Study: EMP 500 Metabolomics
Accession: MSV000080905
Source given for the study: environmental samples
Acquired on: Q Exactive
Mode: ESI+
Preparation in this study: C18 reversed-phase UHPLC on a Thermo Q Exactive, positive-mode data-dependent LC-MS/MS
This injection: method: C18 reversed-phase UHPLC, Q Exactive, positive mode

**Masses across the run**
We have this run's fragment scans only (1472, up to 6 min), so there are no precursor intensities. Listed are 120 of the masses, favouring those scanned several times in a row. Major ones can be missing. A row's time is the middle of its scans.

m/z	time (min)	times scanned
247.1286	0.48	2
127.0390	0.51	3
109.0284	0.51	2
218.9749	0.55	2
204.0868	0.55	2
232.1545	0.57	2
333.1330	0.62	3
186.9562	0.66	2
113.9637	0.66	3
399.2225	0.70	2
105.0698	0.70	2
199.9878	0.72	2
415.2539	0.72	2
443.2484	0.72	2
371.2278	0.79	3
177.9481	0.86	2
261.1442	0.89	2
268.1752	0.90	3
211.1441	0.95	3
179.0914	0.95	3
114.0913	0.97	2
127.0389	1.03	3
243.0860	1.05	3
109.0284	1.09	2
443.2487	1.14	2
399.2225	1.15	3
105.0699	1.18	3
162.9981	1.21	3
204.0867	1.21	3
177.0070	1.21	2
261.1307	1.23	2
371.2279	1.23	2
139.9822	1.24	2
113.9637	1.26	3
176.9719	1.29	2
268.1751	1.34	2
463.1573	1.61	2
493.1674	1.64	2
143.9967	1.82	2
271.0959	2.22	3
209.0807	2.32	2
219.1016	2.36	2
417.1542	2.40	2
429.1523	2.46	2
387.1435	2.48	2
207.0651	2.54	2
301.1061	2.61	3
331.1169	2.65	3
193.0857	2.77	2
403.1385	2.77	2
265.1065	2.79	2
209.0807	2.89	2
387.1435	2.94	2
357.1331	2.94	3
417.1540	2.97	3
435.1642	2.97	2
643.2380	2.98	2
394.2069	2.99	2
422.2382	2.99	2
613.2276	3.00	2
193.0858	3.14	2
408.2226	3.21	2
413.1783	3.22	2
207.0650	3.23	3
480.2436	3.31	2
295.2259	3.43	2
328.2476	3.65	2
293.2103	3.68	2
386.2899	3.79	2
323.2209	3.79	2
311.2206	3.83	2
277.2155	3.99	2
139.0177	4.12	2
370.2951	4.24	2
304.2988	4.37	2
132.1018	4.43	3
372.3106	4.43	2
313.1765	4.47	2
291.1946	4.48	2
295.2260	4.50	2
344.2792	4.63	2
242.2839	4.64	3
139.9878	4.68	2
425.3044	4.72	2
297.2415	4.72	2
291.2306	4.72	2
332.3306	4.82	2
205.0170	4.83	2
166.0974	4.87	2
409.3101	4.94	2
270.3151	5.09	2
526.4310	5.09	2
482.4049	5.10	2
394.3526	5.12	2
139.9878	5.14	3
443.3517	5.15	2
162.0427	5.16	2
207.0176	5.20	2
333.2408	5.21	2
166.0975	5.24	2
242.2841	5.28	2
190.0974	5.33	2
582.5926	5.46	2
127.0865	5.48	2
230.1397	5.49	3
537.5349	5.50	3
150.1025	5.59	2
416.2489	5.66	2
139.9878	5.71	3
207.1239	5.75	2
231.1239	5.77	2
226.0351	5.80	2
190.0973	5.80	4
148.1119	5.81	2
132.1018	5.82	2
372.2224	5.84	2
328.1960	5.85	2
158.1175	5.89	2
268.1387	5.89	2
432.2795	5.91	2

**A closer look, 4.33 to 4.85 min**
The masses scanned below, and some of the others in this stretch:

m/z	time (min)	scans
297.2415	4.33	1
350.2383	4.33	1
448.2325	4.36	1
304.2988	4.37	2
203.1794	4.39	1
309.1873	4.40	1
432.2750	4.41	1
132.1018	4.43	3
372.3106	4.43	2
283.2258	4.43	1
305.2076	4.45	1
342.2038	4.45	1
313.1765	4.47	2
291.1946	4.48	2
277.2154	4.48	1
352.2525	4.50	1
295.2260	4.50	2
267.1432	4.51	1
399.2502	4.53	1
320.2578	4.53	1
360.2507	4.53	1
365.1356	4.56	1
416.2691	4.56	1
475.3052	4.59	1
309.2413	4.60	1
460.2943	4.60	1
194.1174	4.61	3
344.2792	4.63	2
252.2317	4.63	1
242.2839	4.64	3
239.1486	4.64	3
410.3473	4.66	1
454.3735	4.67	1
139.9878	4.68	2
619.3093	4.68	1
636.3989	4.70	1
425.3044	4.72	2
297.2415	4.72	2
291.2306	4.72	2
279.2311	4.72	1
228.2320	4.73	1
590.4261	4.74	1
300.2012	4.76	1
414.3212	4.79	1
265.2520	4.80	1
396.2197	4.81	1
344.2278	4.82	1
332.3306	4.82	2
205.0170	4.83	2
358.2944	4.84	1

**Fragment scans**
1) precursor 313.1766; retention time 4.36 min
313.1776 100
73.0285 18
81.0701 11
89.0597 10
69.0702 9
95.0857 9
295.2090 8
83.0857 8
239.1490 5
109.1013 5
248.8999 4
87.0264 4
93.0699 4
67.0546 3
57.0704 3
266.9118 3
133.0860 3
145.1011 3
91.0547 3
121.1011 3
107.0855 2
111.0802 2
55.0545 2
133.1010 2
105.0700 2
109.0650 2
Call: Tentative composition C18H26NaO3+.
Peak formulas, by exact mass:
  55.0545: C4H7+
  57.0704: C4H9+
  67.0546: C5H7+
  69.0702: C5H9+
  73.0285: C3H5O2+
  81.0701: C6H9+
  83.0857: C6H11+
  91.0547: C7H7+
  93.0699: C7H9+
  95.0857: C7H11+
  105.0700: C8H9+
  107.0855: C8H11+
  109.0650: C7H9O+
  109.1013: C8H13+
  111.0802: C7H11O+
  121.1011: C9H13+ (C9H13NaO3 lost)
  133.1010: C10H13+ (C8H13NaO3 lost)
  145.1011: C11H13+ (C7H13NaO3 lost)
  313.1776: C18H26NaO3+ (precursor)

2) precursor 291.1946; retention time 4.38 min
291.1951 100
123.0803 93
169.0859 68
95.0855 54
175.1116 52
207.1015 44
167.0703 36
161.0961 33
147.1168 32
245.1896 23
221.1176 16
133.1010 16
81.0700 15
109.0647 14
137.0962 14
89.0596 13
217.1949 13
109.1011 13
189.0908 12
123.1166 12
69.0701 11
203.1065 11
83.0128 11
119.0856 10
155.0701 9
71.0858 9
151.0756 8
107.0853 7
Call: Ion formula C18H27O3+; adduct and structure open.
Peak formulas, by exact mass:
  69.0701: C5H9+
  71.0858: C5H11+
  81.0700: C6H9+
  83.0128: C4H3O2+
  95.0855: C7H11+ (C11H16O3 lost)
  107.0853: C8H11+ (C10H16O3 lost)
  109.0647: C7H9O+ (C11H18O2 lost)
  109.1011: C8H13+ (C10H14O3 lost)
  119.0856: C9H11+ (C9H16O3 lost)
  123.0803: C8H11O+ (C10H16O2 lost)
  123.1166: C9H15+ (C9H12O3 lost)
  133.1010: C10H13+ (C8H14O3 lost)
  137.0962: C9H13O+ (C9H14O2 lost)
  147.1168: C11H15+ (C7H12O3 lost)
  151.0756: C9H11O2+ (C9H16O lost)
  155.0701: C8H11O3+ (C10H16 lost)
  161.0961: C11H13O+ (C7H14O2 lost)
  167.0703: C9H11O3+ (C9H16 lost)
  169.0859: C9H13O3+ (C9H14 lost)
  175.1116: C12H15O+ (C6H12O2 lost)
  189.0908: C12H13O2+ (C6H14O lost)
  203.1065: C13H15O2+ (C5H12O lost)
  207.1015: C12H15O3+ (C6H12 lost)
  217.1949: C16H25+ (C2H2O3 lost)
  221.1176: C13H17O3+ (C5H10 lost)
  245.1896: C17H25O+ (CH2O2 lost)
  291.1951: C18H27O3+ (precursor)

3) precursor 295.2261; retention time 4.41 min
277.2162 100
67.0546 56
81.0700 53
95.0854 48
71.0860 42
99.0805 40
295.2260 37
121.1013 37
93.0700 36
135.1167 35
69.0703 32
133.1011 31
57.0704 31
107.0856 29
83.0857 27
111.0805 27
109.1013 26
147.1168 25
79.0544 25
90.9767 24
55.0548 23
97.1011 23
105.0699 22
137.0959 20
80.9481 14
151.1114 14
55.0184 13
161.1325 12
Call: Ion formula C18H31O3+; adduct and structure open.
Peak formulas, by exact mass:
  55.0184: C3H3O+
  55.0548: C4H7+
  57.0704: C4H9+
  67.0546: C5H7+
  69.0703: C5H9+
  71.0860: C5H11+
  79.0544: C6H7+
  81.0700: C6H9+
  83.0857: C6H11+
  93.0700: C7H9+
  95.0854: C7H11+
  97.1011: C7H13+ (C11H18O3 lost)
  99.0805: C6H11O+ (C12H20O2 lost)
  105.0699: C8H9+ (C10H22O3 lost)
  107.0856: C8H11+ (C10H20O3 lost)
  109.1013: C8H13+ (C10H18O3 lost)
  111.0805: C7H11O+ (C11H20O2 lost)
  121.1013: C9H13+ (C9H18O3 lost)
  133.1011: C10H13+ (C8H18O3 lost)
  135.1167: C10H15+ (C8H16O3 lost)
  137.0959: C9H13O+ (C9H18O2 lost)
  147.1168: C11H15+ (C7H16O3 lost)
  151.1114: C10H15O+ (C8H16O2 lost)
  161.1325: C12H17+ (C6H14O3 lost)
  277.2162: C18H29O2+ (H2O lost)
  295.2260: C18H31O3+ (precursor)

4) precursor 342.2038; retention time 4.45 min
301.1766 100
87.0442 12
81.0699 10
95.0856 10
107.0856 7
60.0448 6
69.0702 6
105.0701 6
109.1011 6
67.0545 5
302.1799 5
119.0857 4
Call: Tentative composition C16H28N3O5+. The call may need more than this one scan.
Peak formulas, by exact mass:
  60.0448: C2H6NO+
  67.0545: C5H7+
  69.0702: C5H9+
  81.0699: C6H9+
  87.0442: C4H7O2+
  95.0856: C7H11+
  105.0701: C8H9+
  107.0856: C8H11+
  109.1011: C8H13+
  119.0857: C9H11+
  301.1766: C14H25N2O5+ (C2H3N lost)

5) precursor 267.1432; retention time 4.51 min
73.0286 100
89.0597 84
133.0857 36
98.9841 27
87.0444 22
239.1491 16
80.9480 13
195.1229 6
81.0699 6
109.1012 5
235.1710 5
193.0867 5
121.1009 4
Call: Likely formula C11H22O7 ([M+H]+, ion C11H23O7+).
Peak formulas, by exact mass:
  73.0286: C3H5O2+ (C8H18O5 lost)
  81.0699: C6H9+
  87.0444: C4H7O2+ (C7H16O5 lost)
  89.0597: C4H9O2+ (C7H14O5 lost)
  109.1012: C8H13+
  121.1009: C9H13+
  133.0857: C6H13O3+ (C5H10O4 lost)
  195.1229: C8H19O5+ (C3H4O2 lost)
  239.1491: C10H23O6+ (CO lost)
Chance of each structure for C11H22O7 [M+H]+:
  O=COCCOCCOCCOCCOCCO (in silico) 21%
  other 79%

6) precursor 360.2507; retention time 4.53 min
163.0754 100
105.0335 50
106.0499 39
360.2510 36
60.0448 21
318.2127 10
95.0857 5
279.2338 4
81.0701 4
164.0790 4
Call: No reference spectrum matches. Formula candidates: C22H34NO3+, score 0.23. Small ions: 106.0499 C3H8NO3+, 60.0448 C2H6NO+.

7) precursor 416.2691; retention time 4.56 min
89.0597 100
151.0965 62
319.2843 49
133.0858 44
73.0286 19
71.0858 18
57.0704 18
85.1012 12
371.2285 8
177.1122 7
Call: Tentatively 2-[2-(2-dodecoxyethoxy)ethoxy]ethyl hydrogen sulfate, CCCCCCCCCCCCOCCOCCOCCOS(=O)(=O)O or a related isomer (C18H38O7S, [M+NH4]+). Class: Organic sulfuric acids and derivatives.
Peak formulas, by exact mass:
  57.0704: C4H9+
  71.0858: C5H11+
  73.0286: C3H5O2+
  85.1012: C6H13+
  89.0597: C4H9O2+
  133.0858: C6H13O3+
  151.0965: C6H15O4+
  177.1122: C8H17O4+
  319.2843: C18H39O4+ (H3NO3S lost)

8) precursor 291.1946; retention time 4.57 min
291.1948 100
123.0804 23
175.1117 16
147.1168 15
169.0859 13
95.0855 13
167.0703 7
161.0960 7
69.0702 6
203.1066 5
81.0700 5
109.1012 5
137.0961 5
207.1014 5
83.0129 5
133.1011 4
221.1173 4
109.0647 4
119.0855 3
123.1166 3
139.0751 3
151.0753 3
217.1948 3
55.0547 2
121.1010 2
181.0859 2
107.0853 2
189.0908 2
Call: Likely formula C18H26O3 ([M+H]+, ion C18H27O3+).
Peak formulas, by exact mass:
  55.0547: C4H7+
  69.0702: C5H9+
  81.0700: C6H9+
  83.0129: C4H3O2+
  95.0855: C7H11+ (C11H16O3 lost)
  107.0853: C8H11+ (C10H16O3 lost)
  109.0647: C7H9O+ (C11H18O2 lost)
  109.1012: C8H13+ (C10H14O3 lost)
  119.0855: C9H11+ (C9H16O3 lost)
  121.1010: C9H13+ (C9H14O3 lost)
  123.0804: C8H11O+ (C10H16O2 lost)
  123.1166: C9H15+ (C9H12O3 lost)
  133.1011: C10H13+ (C8H14O3 lost)
  137.0961: C9H13O+ (C9H14O2 lost)
  139.0751: C8H11O2+ (C10H16O lost)
  147.1168: C11H15+ (C7H12O3 lost)
  151.0753: C9H11O2+ (C9H16O lost)
  161.0960: C11H13O+ (C7H14O2 lost)
  167.0703: C9H11O3+ (C9H16 lost)
  169.0859: C9H13O3+ (C9H14 lost)
  175.1117: C12H15O+ (C6H12O2 lost)
  181.0859: C10H13O3+ (C8H14 lost)
  189.0908: C12H13O2+ (C6H14O lost)
  203.1066: C13H15O2+ (C5H12O lost)
  207.1014: C12H15O3+ (C6H12 lost)
  217.1948: C16H25+ (C2H2O3 lost)
  221.1173: C13H17O3+ (C5H10 lost)
  291.1948: C18H27O3+ (precursor)

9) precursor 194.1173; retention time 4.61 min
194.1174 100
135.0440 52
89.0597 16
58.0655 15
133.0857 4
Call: Ion formula C11H16NO2+; adduct and structure open.
Peak formulas, by exact mass:
  58.0655: C3H8N+ (C8H8O2 lost)
  135.0440: C8H7O2+ (C3H9N lost)
  194.1174: C11H16NO2+ (precursor)
Chance of each structure for C11H16NO2 [M]+:
  (4-carboxyphenyl)methyl-trimethylazanium, C[N+](C)(C)Cc1ccc(C(=O)O)cc1 15%
  other 85%

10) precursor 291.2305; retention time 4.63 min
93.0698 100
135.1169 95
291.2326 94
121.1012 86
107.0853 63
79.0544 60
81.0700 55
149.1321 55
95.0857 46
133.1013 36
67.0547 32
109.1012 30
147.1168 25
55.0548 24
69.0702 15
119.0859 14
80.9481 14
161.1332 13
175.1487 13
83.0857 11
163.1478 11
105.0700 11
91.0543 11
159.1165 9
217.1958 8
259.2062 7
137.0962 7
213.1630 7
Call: Ion formula C19H31O2+; adduct and structure open.
Peak formulas, by exact mass:
  55.0548: C4H7+
  67.0547: C5H7+
  69.0702: C5H9+
  79.0544: C6H7+
  81.0700: C6H9+
  83.0857: C6H11+
  91.0543: C7H7+
  93.0698: C7H9+ (C12H22O2 lost)
  95.0857: C7H11+ (C12H20O2 lost)
  105.0700: C8H9+ (C11H22O2 lost)
  107.0853: C8H11+ (C11H20O2 lost)
  109.1012: C8H13+ (C11H18O2 lost)
  119.0859: C9H11+ (C10H20O2 lost)
  121.1012: C9H13+ (C10H18O2 lost)
  133.1013: C10H13+ (C9H18O2 lost)
  135.1169: C10H15+ (C9H16O2 lost)
  137.0962: C9H13O+ (C10H18O lost)
  147.1168: C11H15+ (C8H16O2 lost)
  149.1321: C11H17+ (C8H14O2 lost)
  159.1165: C12H15+ (C7H16O2 lost)
  161.1332: C12H17+ (C7H14O2 lost)
  163.1478: C12H19+ (C7H12O2 lost)
  175.1487: C13H19+ (C6H12O2 lost)
  213.1630: C16H21+
  217.1958: C16H25+ (C3H6O2 lost)
  259.2062: C18H27O+ (CH4O lost)
  291.2326: C19H31O2+ (precursor)

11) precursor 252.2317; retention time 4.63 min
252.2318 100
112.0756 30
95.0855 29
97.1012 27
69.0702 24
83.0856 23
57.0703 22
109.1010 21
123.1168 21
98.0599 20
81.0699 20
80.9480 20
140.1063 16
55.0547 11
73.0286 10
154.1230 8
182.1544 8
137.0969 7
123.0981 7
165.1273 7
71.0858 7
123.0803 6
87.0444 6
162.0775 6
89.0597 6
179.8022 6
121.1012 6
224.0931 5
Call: Likely formula C16H29NO ([M+H]+, ion C16H30NO+).
Peak formulas, by exact mass:
  55.0547: C4H7+ (C12H23NO lost)
  57.0703: C4H9+ (C12H21NO lost)
  69.0702: C5H9+ (C11H21NO lost)
  71.0858: C5H11+ (C11H19NO lost)
  81.0699: C6H9+ (C10H21NO lost)
  83.0856: C6H11+ (C10H19NO lost)
  95.0855: C7H11+ (C9H19NO lost)
  97.1012: C7H13+ (C9H17NO lost)
  98.0599: C5H8NO+ (C11H22 lost)
  109.1010: C8H13+ (C8H17NO lost)
  112.0756: C6H10NO+ (C10H20 lost)
  121.1012: C9H13+ (C7H17NO lost)
  123.0803: C8H11O+ (C8H19N lost)
  123.1168: C9H15+ (C7H15NO lost)
  137.0969: C9H13O+ (C7H17N lost)
  140.1063: C8H14NO+ (C8H16 lost)
  154.1230: C9H16NO+ (C7H14 lost)
  165.1273: C11H17O+ (C5H13N lost)
  182.1544: C11H20NO+ (C5H10 lost)
  252.2318: C16H30NO+ (precursor)

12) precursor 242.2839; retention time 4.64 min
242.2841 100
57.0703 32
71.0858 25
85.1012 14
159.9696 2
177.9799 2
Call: Ion formula C16H36N+; adduct and structure open. Class: Organonitrogen compounds.
Peak formulas, by exact mass:
  57.0703: C4H9+ (C12H27N lost)
  71.0858: C5H11+ (C11H25N lost)
  85.1012: C6H13+ (C10H23N lost)
  242.2841: C16H36N+ (precursor)

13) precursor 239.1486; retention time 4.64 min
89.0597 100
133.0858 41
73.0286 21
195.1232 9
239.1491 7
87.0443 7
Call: Ion formula C10H23O6+; adduct and structure open. Possibly formed in the source.
Peak formulas, by exact mass:
  73.0286: C3H5O2+
  87.0443: C4H7O2+
  89.0597: C4H9O2+ (C6H14O4 lost)
  133.0858: C6H13O3+ (C4H10O3 lost)
  195.1232: C8H19O5+ (C2H4O lost)
  239.1491: C10H23O6+ (precursor)

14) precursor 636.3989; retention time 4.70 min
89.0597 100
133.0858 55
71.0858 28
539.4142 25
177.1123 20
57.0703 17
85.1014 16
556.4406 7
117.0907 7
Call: Likely formula C28H58O12S ([M+NH4]+, ion C28H62NO12S+). Class: Organic sulfuric acids and derivatives.
Peak formulas, by exact mass:
  57.0703: C4H9+
  71.0858: C5H11+
  85.1014: C6H13+
  89.0597: C4H9O2+
  117.0907: C6H13O2+
  133.0858: C6H13O3+
  177.1123: C8H17O4+
  539.4142: C28H59O9+ (H3NO3S lost)
Chance of each structure for C28H58O12S [M+NH4]+:
  CCCCCCCCCCCCOCCOCCOCCOCCOCCOCCOCCOCCOS(=O)(=O)O 50%
  other 50%

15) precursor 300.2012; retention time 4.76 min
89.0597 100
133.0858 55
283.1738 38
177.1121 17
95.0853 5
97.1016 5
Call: Hexaethylene glycol, OCCOCCOCCOCCOCCOCCO; C12H26O7, [M+NH4]+. No standard was run.
Peak formulas, by exact mass:
  89.0597: C4H9O2+ (piece *CCOCCO)
  95.0853: C7H11+
  97.1016: C7H13+
  133.0858: C6H13O3+ (piece *CCOCCOCCO)
  283.1738: C12H27O7+ (NH3 lost)
Chance of each structure for C12H26O7 [M+NH4]+:
  Hexaethylene glycol, OCCOCCOCCOCCOCCOCCO 93%
  other 7%

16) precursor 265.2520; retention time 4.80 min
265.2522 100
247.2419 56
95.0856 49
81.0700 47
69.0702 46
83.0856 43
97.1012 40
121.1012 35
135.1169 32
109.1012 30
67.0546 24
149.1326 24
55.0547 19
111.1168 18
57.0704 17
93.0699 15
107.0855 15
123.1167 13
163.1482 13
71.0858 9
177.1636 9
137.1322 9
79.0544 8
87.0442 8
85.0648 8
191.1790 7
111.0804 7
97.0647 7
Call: FA 18:1, C18H34O2, [M+H-H2O]+ (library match). The chain is known only by its carbons and double bonds.
Peak formulas, by exact mass:
  55.0547: C4H7+
  57.0704: C4H9+
  67.0546: C5H7+ (C13H26O lost)
  69.0702: C5H9+ (C13H24O lost)
  71.0858: C5H11+ (C13H22O lost)
  79.0544: C6H7+ (C12H26O lost)
  81.0700: C6H9+ (C12H24O lost)
  83.0856: C6H11+ (C12H22O lost)
  85.0648: C5H9O+ (C13H24 lost)
  93.0699: C7H9+ (C11H24O lost)
  95.0856: C7H11+ (C11H22O lost)
  97.0647: C6H9O+ (C12H24 lost)
  97.1012: C7H13+ (C11H20O lost)
  107.0855: C8H11+ (C10H22O lost)
  109.1012: C8H13+ (C10H20O lost)
  111.0804: C7H11O+ (C11H22 lost)
  111.1168: C8H15+ (C10H18O lost)
  121.1012: C9H13+ (C9H20O lost)
  123.1167: C9H15+ (C9H18O lost)
  135.1169: C10H15+ (C8H18O lost)
  137.1322: C10H17+ (C8H16O lost)
  149.1326: C11H17+ (C7H16O lost)
  163.1482: C12H19+ (C6H14O lost)
  177.1636: C13H21+ (C5H12O lost)
  191.1790: C14H23+ (C4H10O lost)
  247.2419: C18H31+ (H2O lost)
  265.2522: C18H33O+ (precursor)

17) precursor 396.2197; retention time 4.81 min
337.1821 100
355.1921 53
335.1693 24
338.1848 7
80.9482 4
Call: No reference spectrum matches. Formula candidates: C21H34NO4S+, score 0.68. The first would be C21H33NO4S as [M+H]+. Assuming C21H34NO4S+: assigned ions: 355.1921 C19H31O4S+, 337.1821 C19H29O3S+, 335.1693 C19H27O3S+.

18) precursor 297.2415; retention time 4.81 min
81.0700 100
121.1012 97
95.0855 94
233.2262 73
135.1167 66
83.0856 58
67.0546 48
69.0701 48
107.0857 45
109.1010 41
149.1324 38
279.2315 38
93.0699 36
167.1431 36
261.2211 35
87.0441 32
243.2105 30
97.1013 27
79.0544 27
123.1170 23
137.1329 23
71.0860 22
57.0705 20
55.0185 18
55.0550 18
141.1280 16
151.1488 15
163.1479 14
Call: Ion formula C18H33O3+; adduct and structure open.
Peak formulas, by exact mass:
  55.0185: C3H3O+
  55.0550: C4H7+
  57.0705: C4H9+
  67.0546: C5H7+
  69.0701: C5H9+
  71.0860: C5H11+
  79.0544: C6H7+
  81.0700: C6H9+
  83.0856: C6H11+
  87.0441: C4H7O2+
  93.0699: C7H9+
  95.0855: C7H11+
  97.1013: C7H13+
  107.0857: C8H11+ (C10H22O3 lost)
  109.1010: C8H13+ (C10H20O3 lost)
  121.1012: C9H13+ (C9H20O3 lost)
  123.1170: C9H15+ (C9H18O3 lost)
  135.1167: C10H15+ (C8H18O3 lost)
  137.1329: C10H17+ (C8H16O3 lost)
  141.1280: C9H17O+ (C9H16O2 lost)
  149.1324: C11H17+ (C7H16O3 lost)
  151.1488: C11H19+ (C7H14O3 lost)
  163.1479: C12H19+ (C6H14O3 lost)
  167.1431: C11H19O+ (C7H14O2 lost)
  233.2262: C17H29+ (CH2O2 + H2O lost)
  243.2105: C18H27+ (3 H2O lost)
  261.2211: C18H29O+ (2 H2O lost)
  279.2315: C18H31O2+ (H2O lost)

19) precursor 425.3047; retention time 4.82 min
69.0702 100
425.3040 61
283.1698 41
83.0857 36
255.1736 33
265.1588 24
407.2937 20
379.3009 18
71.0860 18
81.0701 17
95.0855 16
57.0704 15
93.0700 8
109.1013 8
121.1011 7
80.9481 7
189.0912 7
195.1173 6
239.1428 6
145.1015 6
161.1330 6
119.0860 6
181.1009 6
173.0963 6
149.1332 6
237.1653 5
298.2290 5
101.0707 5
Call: Ion formula C28H41O3+; adduct and structure open.
Peak formulas, by exact mass:
  57.0704: C4H9+
  69.0702: C5H9+
  71.0860: C5H11+
  81.0701: C6H9+
  83.0857: C6H11+
  93.0700: C7H9+
  95.0855: C7H11+
  109.1013: C8H13+
  119.0860: C9H11+
  121.1011: C9H13+
  145.1015: C11H13+
  149.1332: C11H17+
  161.1330: C12H17+
  173.0963: C12H13O+
  181.1009: C14H13+
  189.0912: C12H13O2+
  195.1173: C15H15+
  237.1653: C18H21+ (C10H20O3 lost)
  239.1428: C17H19O+ (C11H22O2 lost)
  255.1736: C18H23O+ (C10H18O2 lost)
  265.1588: C19H21O+ (C9H20O2 lost)
  283.1698: C19H23O2+ (C9H18O lost)
  379.3009: C27H39O+ (CH2O2 lost)
  407.2937: C28H39O2+ (H2O lost)
  425.3040: C28H41O3+ (precursor)

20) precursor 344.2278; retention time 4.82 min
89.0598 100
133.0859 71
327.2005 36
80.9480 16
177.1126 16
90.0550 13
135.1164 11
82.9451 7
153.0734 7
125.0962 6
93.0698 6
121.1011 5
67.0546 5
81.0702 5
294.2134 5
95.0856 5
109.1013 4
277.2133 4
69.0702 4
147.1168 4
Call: heptaethylene glycol, OCCOCCOCCOCCOCCOCCOCCO; C14H30O8, [M+NH4]+. No standard was run. Class: Organooxygen compounds.
Peak formulas, by exact mass:
  67.0546: C5H7+
  69.0702: C5H9+
  81.0702: C6H9+
  89.0598: C4H9O2+ (piece *CCOCCO)
  93.0698: C7H9+
  95.0856: C7H11+
  109.1013: C8H13+
  121.1011: C9H13+
  125.0962: C8H13O+
  133.0859: C6H13O3+ (piece *CCOCCOCCO)
  135.1164: C10H15+
  147.1168: C11H15+
  177.1126: C8H17O4+ (piece *CCOCCOCCOCCO)
  327.2005: C14H31O8+ (NH3 lost)
Chance of each structure for C14H30O8 [M+NH4]+:
  heptaethylene glycol, OCCOCCOCCOCCOCCOCCOCCO 91%
  other 9%

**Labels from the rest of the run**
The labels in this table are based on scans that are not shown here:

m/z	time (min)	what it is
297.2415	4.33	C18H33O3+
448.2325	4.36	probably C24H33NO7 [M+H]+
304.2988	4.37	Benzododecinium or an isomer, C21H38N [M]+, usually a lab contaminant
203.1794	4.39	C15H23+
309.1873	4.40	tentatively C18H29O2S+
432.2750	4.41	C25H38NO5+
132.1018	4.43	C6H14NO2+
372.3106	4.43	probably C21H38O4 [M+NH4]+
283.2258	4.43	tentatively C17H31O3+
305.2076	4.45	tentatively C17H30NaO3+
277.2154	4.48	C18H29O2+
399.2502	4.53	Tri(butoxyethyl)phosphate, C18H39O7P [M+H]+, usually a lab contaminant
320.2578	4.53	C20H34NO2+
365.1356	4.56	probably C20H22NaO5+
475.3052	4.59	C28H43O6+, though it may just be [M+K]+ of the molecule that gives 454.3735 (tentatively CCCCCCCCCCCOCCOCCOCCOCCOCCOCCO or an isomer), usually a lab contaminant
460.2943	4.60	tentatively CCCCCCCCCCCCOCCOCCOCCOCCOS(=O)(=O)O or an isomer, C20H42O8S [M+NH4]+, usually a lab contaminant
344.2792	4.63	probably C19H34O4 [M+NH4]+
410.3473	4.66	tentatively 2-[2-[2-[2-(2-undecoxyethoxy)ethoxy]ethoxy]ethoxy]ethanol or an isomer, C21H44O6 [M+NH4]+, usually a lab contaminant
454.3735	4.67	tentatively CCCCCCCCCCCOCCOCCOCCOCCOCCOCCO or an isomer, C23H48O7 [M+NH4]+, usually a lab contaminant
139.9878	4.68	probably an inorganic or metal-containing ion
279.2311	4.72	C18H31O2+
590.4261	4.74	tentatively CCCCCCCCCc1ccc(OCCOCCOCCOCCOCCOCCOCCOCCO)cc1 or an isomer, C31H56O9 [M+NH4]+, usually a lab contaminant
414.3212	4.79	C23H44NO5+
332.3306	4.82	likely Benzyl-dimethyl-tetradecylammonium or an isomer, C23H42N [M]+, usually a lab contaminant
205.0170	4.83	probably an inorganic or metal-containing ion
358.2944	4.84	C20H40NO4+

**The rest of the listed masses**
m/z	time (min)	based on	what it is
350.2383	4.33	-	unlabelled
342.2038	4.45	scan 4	tentatively C16H28N3O5+
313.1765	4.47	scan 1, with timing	probably [M+Na]+ of the molecule that gives 291.1946 (C18H26O3)
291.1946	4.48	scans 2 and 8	probably C18H26O3 [M+H]+
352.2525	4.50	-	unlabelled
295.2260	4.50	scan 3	C18H31O3+
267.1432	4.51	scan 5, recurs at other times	probably C11H22O7 [M+H]+ (perhaps background, or a peak's tail)
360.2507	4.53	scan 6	unlabelled
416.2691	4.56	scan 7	tentatively 2-[2-(2-dodecoxyethoxy)ethoxy]ethyl hydrogen sulfate or an isomer, C18H38O7S [M+NH4]+, usually a lab contaminant
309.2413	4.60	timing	probably [M+H-H2O]+ of the molecule that gives 344.2792 (C19H34O4)
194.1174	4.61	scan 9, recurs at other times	C11H16NO2+ (perhaps background, or a peak's tail)
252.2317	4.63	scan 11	probably C16H29NO [M+H]+
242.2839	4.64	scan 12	C16H36N+
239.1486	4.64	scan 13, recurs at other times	C10H23O6+ (perhaps background, or a peak's tail)
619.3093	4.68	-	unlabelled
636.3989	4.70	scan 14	probably C28H58O12S [M+NH4]+
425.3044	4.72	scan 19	C28H41O3+
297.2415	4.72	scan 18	C18H33O3+
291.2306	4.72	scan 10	C19H31O2+
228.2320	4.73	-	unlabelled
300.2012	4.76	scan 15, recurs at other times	Hexaethylene glycol, C12H26O7 [M+NH4]+, usually a lab contaminant (perhaps background, or a peak's tail)
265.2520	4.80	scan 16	putatively FA 18:1, C18H34O2 [M+H-H2O]+
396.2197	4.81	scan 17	unlabelled
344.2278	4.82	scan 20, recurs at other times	heptaethylene glycol, C14H30O8 [M+NH4]+, usually a lab contaminant (perhaps background, or a peak's tail)

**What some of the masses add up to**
- At 4.48 min, 2 masses probably come from one molecule, C18H26O3: 291.1946 [M+H]+ and 313.1765 [M+Na]+.
- At 4.63 min, 2 masses probably come from one molecule, C19H34O4: 344.2792 [M+NH4]+ and 309.2413 [M+H-H2O]+.